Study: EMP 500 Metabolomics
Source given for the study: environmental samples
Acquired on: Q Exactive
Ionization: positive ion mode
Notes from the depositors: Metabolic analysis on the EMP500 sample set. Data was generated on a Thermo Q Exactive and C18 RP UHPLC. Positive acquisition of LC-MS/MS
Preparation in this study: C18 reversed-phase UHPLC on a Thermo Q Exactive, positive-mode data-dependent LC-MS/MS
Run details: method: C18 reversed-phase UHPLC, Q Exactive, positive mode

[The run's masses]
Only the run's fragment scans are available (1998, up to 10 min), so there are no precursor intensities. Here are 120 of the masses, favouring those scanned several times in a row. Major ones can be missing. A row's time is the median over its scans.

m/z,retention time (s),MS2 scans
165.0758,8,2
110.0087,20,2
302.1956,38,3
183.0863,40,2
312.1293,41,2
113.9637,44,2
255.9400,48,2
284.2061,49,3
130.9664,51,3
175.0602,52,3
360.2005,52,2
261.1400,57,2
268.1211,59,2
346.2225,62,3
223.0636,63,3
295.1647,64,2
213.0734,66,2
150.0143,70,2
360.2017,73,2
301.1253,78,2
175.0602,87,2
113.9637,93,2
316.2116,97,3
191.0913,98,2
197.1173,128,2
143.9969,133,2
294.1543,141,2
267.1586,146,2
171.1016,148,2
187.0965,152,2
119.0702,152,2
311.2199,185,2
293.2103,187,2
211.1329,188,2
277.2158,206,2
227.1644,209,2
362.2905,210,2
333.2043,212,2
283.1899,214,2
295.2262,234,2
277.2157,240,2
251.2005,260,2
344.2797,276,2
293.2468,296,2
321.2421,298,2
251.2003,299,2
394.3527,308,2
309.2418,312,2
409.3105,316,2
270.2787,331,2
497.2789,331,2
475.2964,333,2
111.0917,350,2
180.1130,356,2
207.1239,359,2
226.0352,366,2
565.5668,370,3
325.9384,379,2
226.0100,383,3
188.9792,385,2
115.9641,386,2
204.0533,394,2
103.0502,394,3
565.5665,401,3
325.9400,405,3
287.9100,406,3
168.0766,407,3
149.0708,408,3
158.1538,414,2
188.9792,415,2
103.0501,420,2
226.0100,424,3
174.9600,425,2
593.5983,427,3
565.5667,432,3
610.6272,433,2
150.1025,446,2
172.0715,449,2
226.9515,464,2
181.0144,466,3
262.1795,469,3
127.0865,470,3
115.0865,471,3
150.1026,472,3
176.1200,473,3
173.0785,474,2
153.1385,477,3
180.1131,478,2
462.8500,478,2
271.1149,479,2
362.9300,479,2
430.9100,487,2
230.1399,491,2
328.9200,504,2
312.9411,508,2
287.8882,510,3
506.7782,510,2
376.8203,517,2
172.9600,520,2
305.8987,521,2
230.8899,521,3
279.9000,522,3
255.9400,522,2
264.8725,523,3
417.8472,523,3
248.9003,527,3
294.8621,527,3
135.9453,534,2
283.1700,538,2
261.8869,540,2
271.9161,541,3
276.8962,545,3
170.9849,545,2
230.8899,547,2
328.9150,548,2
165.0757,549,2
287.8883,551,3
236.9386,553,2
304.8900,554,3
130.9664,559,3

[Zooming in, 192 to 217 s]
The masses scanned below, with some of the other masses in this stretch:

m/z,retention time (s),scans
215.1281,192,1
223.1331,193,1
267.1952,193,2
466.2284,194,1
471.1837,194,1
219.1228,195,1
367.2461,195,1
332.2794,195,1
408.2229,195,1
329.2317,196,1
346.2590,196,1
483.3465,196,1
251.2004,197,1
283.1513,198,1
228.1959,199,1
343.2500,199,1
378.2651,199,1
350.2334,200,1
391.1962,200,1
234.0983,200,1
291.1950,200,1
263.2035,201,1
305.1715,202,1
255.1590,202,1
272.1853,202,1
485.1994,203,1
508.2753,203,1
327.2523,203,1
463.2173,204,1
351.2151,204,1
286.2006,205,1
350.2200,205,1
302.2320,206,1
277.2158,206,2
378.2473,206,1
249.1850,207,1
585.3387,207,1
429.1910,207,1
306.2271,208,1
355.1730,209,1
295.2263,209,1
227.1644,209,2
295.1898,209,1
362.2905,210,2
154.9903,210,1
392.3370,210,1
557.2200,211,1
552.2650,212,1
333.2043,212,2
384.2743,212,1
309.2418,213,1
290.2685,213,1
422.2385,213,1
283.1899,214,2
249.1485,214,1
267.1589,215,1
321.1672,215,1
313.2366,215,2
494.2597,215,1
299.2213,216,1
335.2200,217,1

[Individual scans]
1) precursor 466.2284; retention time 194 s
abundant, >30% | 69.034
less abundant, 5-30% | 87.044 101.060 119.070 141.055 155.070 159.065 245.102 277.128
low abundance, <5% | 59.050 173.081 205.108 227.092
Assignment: Likely formula C20H32O11 ([M+NH4]+, ion C20H36NO11+). Confidence 0.99. Class: Carboxylic acids and derivatives.
Annotated peaks:
69.034 C4H5O+
87.044 C4H7O2+
101.060 C5H9O2+
119.070 C5H11O3+
141.055 C7H9O3+
155.070 C8H11O3+
159.065 C7H11O4+
173.081 C8H13O4+
227.092 C11H15O5+
245.102 C11H17O6+
277.128 C12H21O7+

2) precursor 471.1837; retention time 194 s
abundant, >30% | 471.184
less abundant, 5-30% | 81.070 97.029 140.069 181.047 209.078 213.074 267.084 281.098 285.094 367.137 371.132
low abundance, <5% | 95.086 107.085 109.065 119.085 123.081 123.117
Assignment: Elutes with scan 1, and together they fit one molecule, C20H32O11, as [M+NH4]+ there and [M+Na]+ here. That would make the ion C20H32NaO11+.
Annotated peaks:
81.070 C6H9+
95.086 C7H11+
97.029 C5H5O2+
107.085 C8H11+
109.065 C7H9O+
119.085 C9H11+
123.081 C8H11O+
123.117 C9H15+
181.047 C7H10NaO4+
209.078 C9H14NaO4+
213.074 C8H14NaO5+
267.084 C11H16NaO6+
281.098 C12H18NaO6+
285.094 C11H18NaO7+
367.137 C16H24NaO8+
471.184 C20H32NaO11+ (precursor)

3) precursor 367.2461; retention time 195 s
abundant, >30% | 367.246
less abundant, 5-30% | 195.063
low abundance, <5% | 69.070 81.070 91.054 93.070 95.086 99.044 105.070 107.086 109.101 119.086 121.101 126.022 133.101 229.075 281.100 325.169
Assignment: Ion formula probably C21H35O5+. Confidence 0.86.
Annotated peaks:
69.070 C5H9+
81.070 C6H9+
91.054 C7H7+
93.070 C7H9+
95.086 C7H11+
99.044 C5H7O2+
105.070 C8H9+
107.086 C8H11+
109.101 C8H13+
119.086 C9H11+
121.101 C9H13+
133.101 C10H13+
367.246 C21H35O5+ (precursor)
Structure candidates for C21H34O5 [M+H]+, most likely first:
Cortolone, CC12CCC(O)CC1CCC1C2C(=O)CC2(C)C1CCC2(O)C(O)CO (0.12)
other (0.88)

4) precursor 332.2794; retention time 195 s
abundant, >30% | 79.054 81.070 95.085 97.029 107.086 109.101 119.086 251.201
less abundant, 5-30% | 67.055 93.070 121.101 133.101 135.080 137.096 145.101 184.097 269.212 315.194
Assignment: Likely formula C18H34O4 ([M+NH4]+, ion C18H38NO4+). Confidence 0.82.
Annotated peaks:
67.055 C5H7+
79.054 C6H7+
81.070 C6H9+
93.070 C7H9+
95.085 C7H11+
97.029 C5H5O2+
107.086 C8H11+
109.101 C8H13+
119.086 C9H11+
121.101 C9H13+
133.101 C10H13+
135.080 C9H11O+
137.096 C9H13O+
145.101 C11H13+
251.201 C16H27O2+
269.212 C16H29O3+

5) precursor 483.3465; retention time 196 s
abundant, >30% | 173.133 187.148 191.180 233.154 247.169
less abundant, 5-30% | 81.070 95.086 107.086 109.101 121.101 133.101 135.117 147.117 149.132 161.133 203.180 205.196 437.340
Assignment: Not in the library, but it fragments like Ursolic acid 3-acetate (CC(=O)OC1CCC2(C)C(CCC3(C)C2CC=C2C4C(C)C(C)CCC4(C(=O)O)CCC23C)C1(C)C) offset by -16.0313 = -CH4. So [M+H]+ of C31H46O4. The formula is firmer than the structure.
Annotated peaks:
81.070 C6H9+
95.086 C7H11+
107.086 C8H11+
109.101 C8H13+
121.101 C9H13+
133.101 C10H13+
135.117 C10H15+
147.117 C11H15+
149.132 C11H17+
161.133 C12H17+
173.133 C13H17+
187.148 C14H19+
191.180 C14H23+
203.180 C15H23+
205.196 C15H25+
233.154 C15H21O2+
247.169 C16H23O2+

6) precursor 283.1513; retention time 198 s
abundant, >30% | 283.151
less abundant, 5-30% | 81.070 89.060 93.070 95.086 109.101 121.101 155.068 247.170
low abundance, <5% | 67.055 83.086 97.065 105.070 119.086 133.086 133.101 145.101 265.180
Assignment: Likely formula C13H24O5 ([M+Na]+, ion C13H24NaO5+). This ion alone may not settle the call. Confidence 0.77.
Annotated peaks:
67.055 C5H7+
81.070 C6H9+
83.086 C6H11+
89.060 C4H9O2+
93.070 C7H9+
95.086 C7H11+
97.065 C6H9O+
105.070 C8H9+
109.101 C8H13+
119.086 C9H11+
121.101 C9H13+
133.086 C6H13O3+
133.101 C10H13+
145.101 C11H13+
155.068 C6H12NaO3+
283.151 C13H24NaO5+ (precursor)

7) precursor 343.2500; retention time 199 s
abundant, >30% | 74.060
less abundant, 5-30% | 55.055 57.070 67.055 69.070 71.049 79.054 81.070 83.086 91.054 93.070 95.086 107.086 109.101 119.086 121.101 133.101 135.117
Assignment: Low-mass fragments fit 135.117 C10H15+, 133.101 C10H13+, 121.101 C9H13+, 119.086 C9H11+, 109.101 C8H13+, 107.086 C8H11+, 95.086 C7H11+, 93.070 C7H9+, 91.054 C7H7+, 83.086 C6H11+, 81.070 C6H9+, 79.054 C6H7+, 74.060 C3H8NO+, 71.049 C4H7O+, 69.070 C5H9+, 67.055 C5H7+, 57.070 C4H9+, 55.055 C4H7+. No confident formula. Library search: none.

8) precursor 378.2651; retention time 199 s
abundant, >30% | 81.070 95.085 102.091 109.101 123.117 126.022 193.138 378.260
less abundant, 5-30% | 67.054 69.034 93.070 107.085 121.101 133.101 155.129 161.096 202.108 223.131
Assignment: Low-mass fragments fit 155.129 C7H15N4+, 133.101 C10H13+, 123.117 C9H15+, 121.101 C9H13+, 109.101 C8H13+, 107.085 C8H11+, 95.085 C7H11+, 93.070 C7H9+, 81.070 C6H9+, 69.034 C4H5O+, 67.054 C5H7+. No confident formula. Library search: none.

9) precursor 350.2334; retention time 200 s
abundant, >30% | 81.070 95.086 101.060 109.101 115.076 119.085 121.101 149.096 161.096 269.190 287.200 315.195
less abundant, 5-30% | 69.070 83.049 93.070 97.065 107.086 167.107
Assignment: Ion formula probably C20H32NO4+. Confidence 0.83.
Annotated peaks:
69.070 C5H9+
81.070 C6H9+
83.049 C5H7O+
93.070 C7H9+
95.086 C7H11+
97.065 C6H9O+
101.060 C5H9O2+
107.086 C8H11+
109.101 C8H13+
115.076 C6H11O2+
119.085 C9H11+
121.101 C9H13+
149.096 C10H13O+
161.096 C11H13O+
167.107 C10H15O2+
269.190 C19H25O+
287.200 C19H27O2+ loss of CH5NO2
315.195 C20H27O3+ loss of H2O + NH3

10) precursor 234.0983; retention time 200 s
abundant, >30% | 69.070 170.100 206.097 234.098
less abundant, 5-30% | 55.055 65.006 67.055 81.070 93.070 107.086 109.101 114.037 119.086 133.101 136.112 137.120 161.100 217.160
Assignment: [M+H]+ of C10H19NOS2, probably 1-isothiocyanato-8-methanesulfinyloctane, C[S+]([O-])CCCCCCCCN=C=S. Confidence 0.77.
Annotated peaks:
55.055 C4H7+
65.006 CH5OS+
67.055 C5H7+
69.070 C5H9+
81.070 C6H9+
93.070 C7H9+
107.086 C8H11+
109.101 C8H13+
114.037 C5H8NS+ (piece *CCCCN=C=S)
119.086 C9H11+
133.101 C10H13+
136.112 C9H14N+
161.100 C8H17OS+ (piece *CCCCCCC[S+](C)[O-])
170.100 C9H16NS+ (piece *CCCCCCCCN=C=S)
234.098 C10H20NOS2+ (precursor)
Structure candidates for C10H19NOS2 [M+H]+, most likely first:
1-isothiocyanato-8-methanesulfinyloctane, C[S+]([O-])CCCCCCCCN=C=S (0.77)
other (0.23)

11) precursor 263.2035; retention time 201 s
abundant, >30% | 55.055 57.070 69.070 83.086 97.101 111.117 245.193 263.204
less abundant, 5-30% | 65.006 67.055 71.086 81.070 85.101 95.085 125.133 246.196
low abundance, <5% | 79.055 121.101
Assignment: Likely formula C14H30O2S ([M+H]+, ion C14H31O2S+). Confidence 0.94.
Annotated peaks:
55.055 C4H7+
57.070 C4H9+
65.006 CH5OS+
67.055 C5H7+
69.070 C5H9+
71.086 C5H11+
79.055 C6H7+
81.070 C6H9+
83.086 C6H11+
85.101 C6H13+
95.085 C7H11+
97.101 C7H13+
111.117 C8H15+
121.101 C9H13+
125.133 C9H17+
245.193 C14H29OS+ loss of H2O
263.204 C14H31O2S+ (precursor)

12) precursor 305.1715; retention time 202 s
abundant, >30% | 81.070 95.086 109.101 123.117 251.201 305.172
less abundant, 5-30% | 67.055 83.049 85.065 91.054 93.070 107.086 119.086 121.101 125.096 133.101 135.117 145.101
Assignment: Ion formula probably C16H26NaO4+. A better scan would help confirm this. Confidence 0.80.
Annotated peaks:
67.055 C5H7+
81.070 C6H9+
83.049 C5H7O+
85.065 C5H9O+
91.054 C7H7+
93.070 C7H9+
95.086 C7H11+
107.086 C8H11+
109.101 C8H13+
119.086 C9H11+
121.101 C9H13+
123.117 C9H15+
125.096 C8H13O+
133.101 C10H13+
135.117 C10H15+
145.101 C11H13+
305.172 C16H26NaO4+ (precursor)

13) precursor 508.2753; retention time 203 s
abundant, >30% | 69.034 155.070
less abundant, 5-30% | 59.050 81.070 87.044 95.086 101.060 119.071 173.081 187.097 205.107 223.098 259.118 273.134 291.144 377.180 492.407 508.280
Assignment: Ion formula probably C23H42NO11+. Confidence 0.61.
Annotated peaks:
59.050 C3H7O+
69.034 C4H5O+
81.070 C6H9+
87.044 C4H7O2+
95.086 C7H11+
101.060 C5H9O2+
119.071 C5H11O3+
155.070 C8H11O3+
173.081 C8H13O4+
187.097 C9H15O4+
205.107 C9H17O5+
223.098 C12H15O4+
259.118 C12H19O6+
273.134 C13H21O6+
291.144 C13H23O7+
377.180 C17H29O9+
508.280 C23H42NO11+ (precursor)
Structure candidates for C23H38O11 [M+NH4]+, most likely first:
CCOC(=O)CC(C)OC(=O)CC(C)OC(=O)CC(C)OC(=O)CC(C)OC(=O)CC(C)OC (in silico) (0.13)
other (0.87)

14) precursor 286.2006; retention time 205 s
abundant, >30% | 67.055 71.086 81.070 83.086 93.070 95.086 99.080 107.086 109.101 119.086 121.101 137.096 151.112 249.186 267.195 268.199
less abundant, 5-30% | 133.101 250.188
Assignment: Ion formula probably C15H28NO4+. A better scan would help confirm this. Confidence 0.80.
Annotated peaks:
67.055 C5H7+
71.086 C5H11+
81.070 C6H9+
83.086 C6H11+
93.070 C7H9+
95.086 C7H11+
99.080 C6H11O+
107.086 C8H11+
109.101 C8H13+
119.086 C9H11+
121.101 C9H13+
133.101 C10H13+
137.096 C9H13O+
151.112 C10H15O+

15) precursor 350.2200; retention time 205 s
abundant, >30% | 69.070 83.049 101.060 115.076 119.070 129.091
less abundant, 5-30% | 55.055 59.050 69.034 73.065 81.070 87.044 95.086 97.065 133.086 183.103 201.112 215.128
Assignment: Low-mass fragments fit 119.070 C5H11O3+, 115.076 C6H11O2+, 101.060 C5H9O2+, 97.065 C6H9O+, 95.086 C7H11+, 87.044 C4H7O2+, 83.049 C5H7O+, 81.070 C6H9+, 73.065 C4H9O+, 69.070 C5H9+, 69.034 C4H5O+, 59.050 C3H7O+, 55.055 C4H7+. No confident formula. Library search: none.

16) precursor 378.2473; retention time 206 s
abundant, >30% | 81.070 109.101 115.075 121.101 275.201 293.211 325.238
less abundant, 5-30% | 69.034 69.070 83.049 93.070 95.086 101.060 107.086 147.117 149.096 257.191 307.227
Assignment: Likely formula C18H32O7 ([M+NH4]+, ion C18H36NO7+). A better scan would help confirm this. Confidence 0.88.
Annotated peaks:
69.034 C4H5O+
69.070 C5H9+
81.070 C6H9+
83.049 C5H7O+
93.070 C7H9+
95.086 C7H11+
101.060 C5H9O2+
107.086 C8H11+
109.101 C8H13+
115.075 C6H11O2+
121.101 C9H13+
147.117 C11H15+
149.096 C10H13O+

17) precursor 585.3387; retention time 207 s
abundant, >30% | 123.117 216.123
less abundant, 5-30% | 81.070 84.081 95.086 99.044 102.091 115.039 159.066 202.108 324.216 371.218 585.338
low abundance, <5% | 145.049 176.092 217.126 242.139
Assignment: Ion formula probably C29H49N2O10+. Confidence 0.58.
Annotated peaks:
81.070 C6H9+
84.081 C5H10N+
95.086 C7H11+
99.044 C5H7O2+
102.091 C5H12NO+
115.039 C5H7O3+
123.117 C9H15+
159.066 C7H11O4+
202.108 C9H16NO4+
216.123 C10H18NO4+
324.216 C18H30NO4+
371.218 C18H31N2O6+
585.338 C29H49N2O10+ (precursor)

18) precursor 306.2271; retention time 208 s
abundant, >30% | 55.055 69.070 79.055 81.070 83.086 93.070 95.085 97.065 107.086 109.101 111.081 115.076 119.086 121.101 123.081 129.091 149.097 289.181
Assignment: Ion formula probably C15H32NO5+. This ion alone may not settle the call. Confidence 0.88.
Annotated peaks:
55.055 C4H7+
69.070 C5H9+
79.055 C6H7+
81.070 C6H9+
83.086 C6H11+
93.070 C7H9+
95.085 C7H11+
97.065 C6H9O+
107.086 C8H11+
109.101 C8H13+
111.081 C7H11O+
115.076 C6H11O2+
119.086 C9H11+
121.101 C9H13+
123.081 C8H11O+
129.091 C7H13O2+
149.097 C10H13O+

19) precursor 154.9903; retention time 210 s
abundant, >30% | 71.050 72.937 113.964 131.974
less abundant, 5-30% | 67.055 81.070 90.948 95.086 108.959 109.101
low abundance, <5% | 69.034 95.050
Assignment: Likely inorganic or metal-containing ion. Confidence 0.80.

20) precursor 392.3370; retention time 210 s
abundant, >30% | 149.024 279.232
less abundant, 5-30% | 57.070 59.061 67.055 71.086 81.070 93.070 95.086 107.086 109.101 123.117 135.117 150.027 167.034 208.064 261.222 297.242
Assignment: Ion formula probably C21H46NO5+. This ion alone may not settle the call. Confidence 0.53.
Annotated peaks:
57.070 C4H9+
67.055 C5H7+
71.086 C5H11+
81.070 C6H9+
93.070 C7H9+
95.086 C7H11+
107.086 C8H11+
109.101 C8H13+
123.117 C9H15+
135.117 C10H15+
261.222 C18H29O+
279.232 C18H31O2+
297.242 C18H33O3+

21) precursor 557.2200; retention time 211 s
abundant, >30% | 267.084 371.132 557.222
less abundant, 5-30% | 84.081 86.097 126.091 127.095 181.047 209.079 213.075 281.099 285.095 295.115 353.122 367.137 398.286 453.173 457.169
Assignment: Low-mass fragments fit 126.091 C7H12NO+, 86.097 C5H12N+, 84.081 C5H10N+. No confident formula. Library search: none.

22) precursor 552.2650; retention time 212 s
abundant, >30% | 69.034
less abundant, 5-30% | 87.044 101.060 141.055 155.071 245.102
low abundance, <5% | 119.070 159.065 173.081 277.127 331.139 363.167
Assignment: [M+NH4]+ of C24H38O13, probably CC(O)CC(=O)OC(C)CC(=O)OC(C)CC(=O)OC(C)CC(=O)OC(C)CC(=O)OC(C)CC(=O)O. Confidence 0.76. Class: Carboxylic acids and derivatives.
Annotated peaks:
69.034 C4H5O+
87.044 C4H7O2+
101.060 C5H9O2+
119.070 C5H11O3+
141.055 C7H9O3+
155.071 C8H11O3+
245.102 C11H17O6+
Structure candidates for C24H38O13 [M+NH4]+, most likely first:
CC(O)CC(=O)OC(C)CC(=O)OC(C)CC(=O)OC(C)CC(=O)OC(C)CC(=O)OC(C)CC(=O)O (0.76)
other (0.24)

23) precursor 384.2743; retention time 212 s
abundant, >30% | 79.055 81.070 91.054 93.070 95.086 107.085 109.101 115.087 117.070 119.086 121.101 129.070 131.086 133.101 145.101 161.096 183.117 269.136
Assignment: The ion is C21H38NO5+. Confidence 0.99.
Annotated peaks:
79.055 C6H7+
81.070 C6H9+
91.054 C7H7+
93.070 C7H9+
95.086 C7H11+
107.085 C8H11+
109.101 C8H13+
117.070 C9H9+
119.086 C9H11+
121.101 C9H13+
129.070 C10H9+
131.086 C10H11+
133.101 C10H13+
145.101 C11H13+
161.096 C11H13O+
183.117 C14H15+

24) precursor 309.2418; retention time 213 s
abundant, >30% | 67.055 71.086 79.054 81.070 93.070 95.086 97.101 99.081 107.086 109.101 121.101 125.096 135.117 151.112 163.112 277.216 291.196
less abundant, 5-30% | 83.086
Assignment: A weak lead: FA 18:3;O methyl ester, C19H32O3, [M+H]+. Confidence 0.62.
Annotated peaks:
67.055 C5H7+
71.086 C5H11+
79.054 C6H7+
81.070 C6H9+
83.086 C6H11+
93.070 C7H9+
95.086 C7H11+
97.101 C7H13+
99.081 C6H11O+
107.086 C8H11+
109.101 C8H13+
121.101 C9H13+
125.096 C8H13O+
135.117 C10H15+
151.112 C10H15O+
163.112 C11H15O+
277.216 C18H29O2+ loss of CH4O

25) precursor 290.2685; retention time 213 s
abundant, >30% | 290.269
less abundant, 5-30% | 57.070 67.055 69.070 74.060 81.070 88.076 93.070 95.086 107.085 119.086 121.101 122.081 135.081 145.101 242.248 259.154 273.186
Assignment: The ion is C16H36NO3+. A better scan would help confirm this. Confidence 0.93.
Annotated peaks:
57.070 C4H9+
67.055 C5H7+
69.070 C5H9+
74.060 C3H8NO+
81.070 C6H9+
88.076 C4H10NO+
93.070 C7H9+
95.086 C7H11+
107.085 C8H11+
119.086 C9H11+
121.101 C9H13+
122.081 C4H12NO3+
242.248 C15H32NO+ loss of CH4O2
290.269 C16H36NO3+ (precursor)

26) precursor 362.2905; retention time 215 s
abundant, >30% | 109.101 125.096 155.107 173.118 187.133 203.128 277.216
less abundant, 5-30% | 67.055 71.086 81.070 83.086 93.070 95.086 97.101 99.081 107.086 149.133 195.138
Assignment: Likely formula C19H36O5 ([M+NH4]+, ion C19H40NO5+). Confidence 0.99. Class: Fatty Acyls.
Annotated peaks:
67.055 C5H7+
71.086 C5H11+
81.070 C6H9+
83.086 C6H11+
93.070 C7H9+
95.086 C7H11+
97.101 C7H13+
99.081 C6H11O+
107.086 C8H11+
109.101 C8H13+
125.096 C8H13O+
149.133 C11H17+
155.107 C9H15O2+
173.118 C9H17O3+
187.133 C10H19O3+
195.138 C12H19O2+
203.128 C10H19O4+
277.216 C18H29O2+

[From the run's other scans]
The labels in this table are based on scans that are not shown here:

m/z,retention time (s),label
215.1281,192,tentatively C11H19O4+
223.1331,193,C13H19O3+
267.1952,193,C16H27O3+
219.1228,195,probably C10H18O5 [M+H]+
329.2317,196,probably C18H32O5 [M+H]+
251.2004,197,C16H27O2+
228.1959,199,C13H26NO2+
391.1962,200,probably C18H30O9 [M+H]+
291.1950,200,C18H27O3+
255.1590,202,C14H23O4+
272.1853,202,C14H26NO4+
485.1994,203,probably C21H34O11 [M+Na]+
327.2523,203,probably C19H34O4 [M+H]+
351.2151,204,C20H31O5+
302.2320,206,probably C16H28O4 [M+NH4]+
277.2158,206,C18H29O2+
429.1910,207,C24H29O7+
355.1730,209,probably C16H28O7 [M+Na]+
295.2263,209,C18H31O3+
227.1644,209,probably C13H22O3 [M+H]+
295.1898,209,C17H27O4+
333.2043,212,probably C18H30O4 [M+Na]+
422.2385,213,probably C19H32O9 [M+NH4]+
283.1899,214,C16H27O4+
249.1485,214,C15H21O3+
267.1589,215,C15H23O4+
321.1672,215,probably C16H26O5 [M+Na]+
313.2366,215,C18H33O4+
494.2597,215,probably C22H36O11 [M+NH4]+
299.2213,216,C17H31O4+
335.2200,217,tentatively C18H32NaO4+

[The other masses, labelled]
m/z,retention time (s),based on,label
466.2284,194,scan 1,probably C20H32O11 [M+NH4]+
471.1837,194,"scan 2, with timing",probably [M+Na]+ of the molecule that gives 466.2284 (C20H32O11)
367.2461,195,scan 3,tentatively C21H35O5+
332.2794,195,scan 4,probably C18H34O4 [M+NH4]+
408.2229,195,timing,probably [M+NH4]+ of the molecule that gives 391.1962 (C18H30O9)
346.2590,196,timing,probably [M+NH4]+ of the molecule that gives 329.2317 (C18H32O5)
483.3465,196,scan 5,probably C31H46O4 [M+H]+
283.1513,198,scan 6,probably C13H24O5 [M+Na]+
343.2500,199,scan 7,no label
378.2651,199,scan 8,no label
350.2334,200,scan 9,tentatively C20H32NO4+
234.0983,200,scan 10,"likely 1-isothiocyanato-8-methanesulfinyloctane, C10H19NOS2 [M+H]+"
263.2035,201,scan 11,probably C14H30O2S [M+H]+
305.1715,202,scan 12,tentatively C16H26NaO4+
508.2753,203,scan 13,tentatively C23H42NO11+
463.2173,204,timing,probably [M+H]+ of the molecule that gives 485.1994 (C21H34O11)
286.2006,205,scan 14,tentatively C15H28NO4+
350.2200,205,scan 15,no label
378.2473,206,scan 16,probably C18H32O7 [M+NH4]+
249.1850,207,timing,probably [M+H-2H2O]+ of the molecule that gives 302.2320 (C16H28O4)
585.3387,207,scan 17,tentatively C29H49N2O10+
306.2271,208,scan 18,tentatively C15H32NO5+
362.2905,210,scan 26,probably C19H36O5 [M+NH4]+
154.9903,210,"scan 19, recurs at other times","probably an inorganic or metal-containing ion (perhaps background, or a peak's tail)"
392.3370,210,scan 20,tentatively C21H46NO5+
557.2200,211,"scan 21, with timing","probably [M+Na]+ of the molecule that gives 552.2650 (C24H38O13), usually a lab contaminant"
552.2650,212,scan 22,"likely CC(O)CC(=O)OC(C)CC(=O)OC(C)CC(=O)OC(C)CC(=O)OC(C)CC(=O)OC(C)CC(=O)O, C24H38O13 [M+NH4]+, usually a lab contaminant"
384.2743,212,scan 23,C21H38NO5+
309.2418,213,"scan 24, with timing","tentatively FA 18:3;O methyl ester, C19H32O3 [M+H]+, though it may just be [M+H-2H2O]+ of the molecule that gives 362.2905 (C19H36O5)"
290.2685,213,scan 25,probably C16H36NO3+

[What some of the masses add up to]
- At 194 s, 2 masses probably come from one molecule, C20H32O11: 466.2284 [M+NH4]+ and 471.1837 [M+Na]+.
- At 196 s, 2 masses probably come from one molecule, C18H32O5: 329.2317 [M+H]+ and 346.2590 [M+NH4]+.
- At 200 s, 2 masses probably come from one molecule, C18H30O9: 391.1962 [M+H]+ and 408.2229 [M+NH4]+.
- At 203 s, 2 masses probably come from one molecule, C21H34O11: 485.1994 [M+Na]+ and 463.2173 [M+H]+.
- At 206 s, 2 masses probably come from one molecule, C16H28O4: 302.2320 [M+NH4]+ and 249.1850 [M+H-2H2O]+.
- At 212 s, 2 masses probably come from one molecule, likely CC(O)CC(=O)OC(C)CC(=O)OC(C)CC(=O)OC(C)CC(=O)OC(C)CC(=O)OC(C)CC(=O)O (C24H38O13), usually a lab contaminant: 552.2650 [M+NH4]+ and 557.2200 [M+Na]+.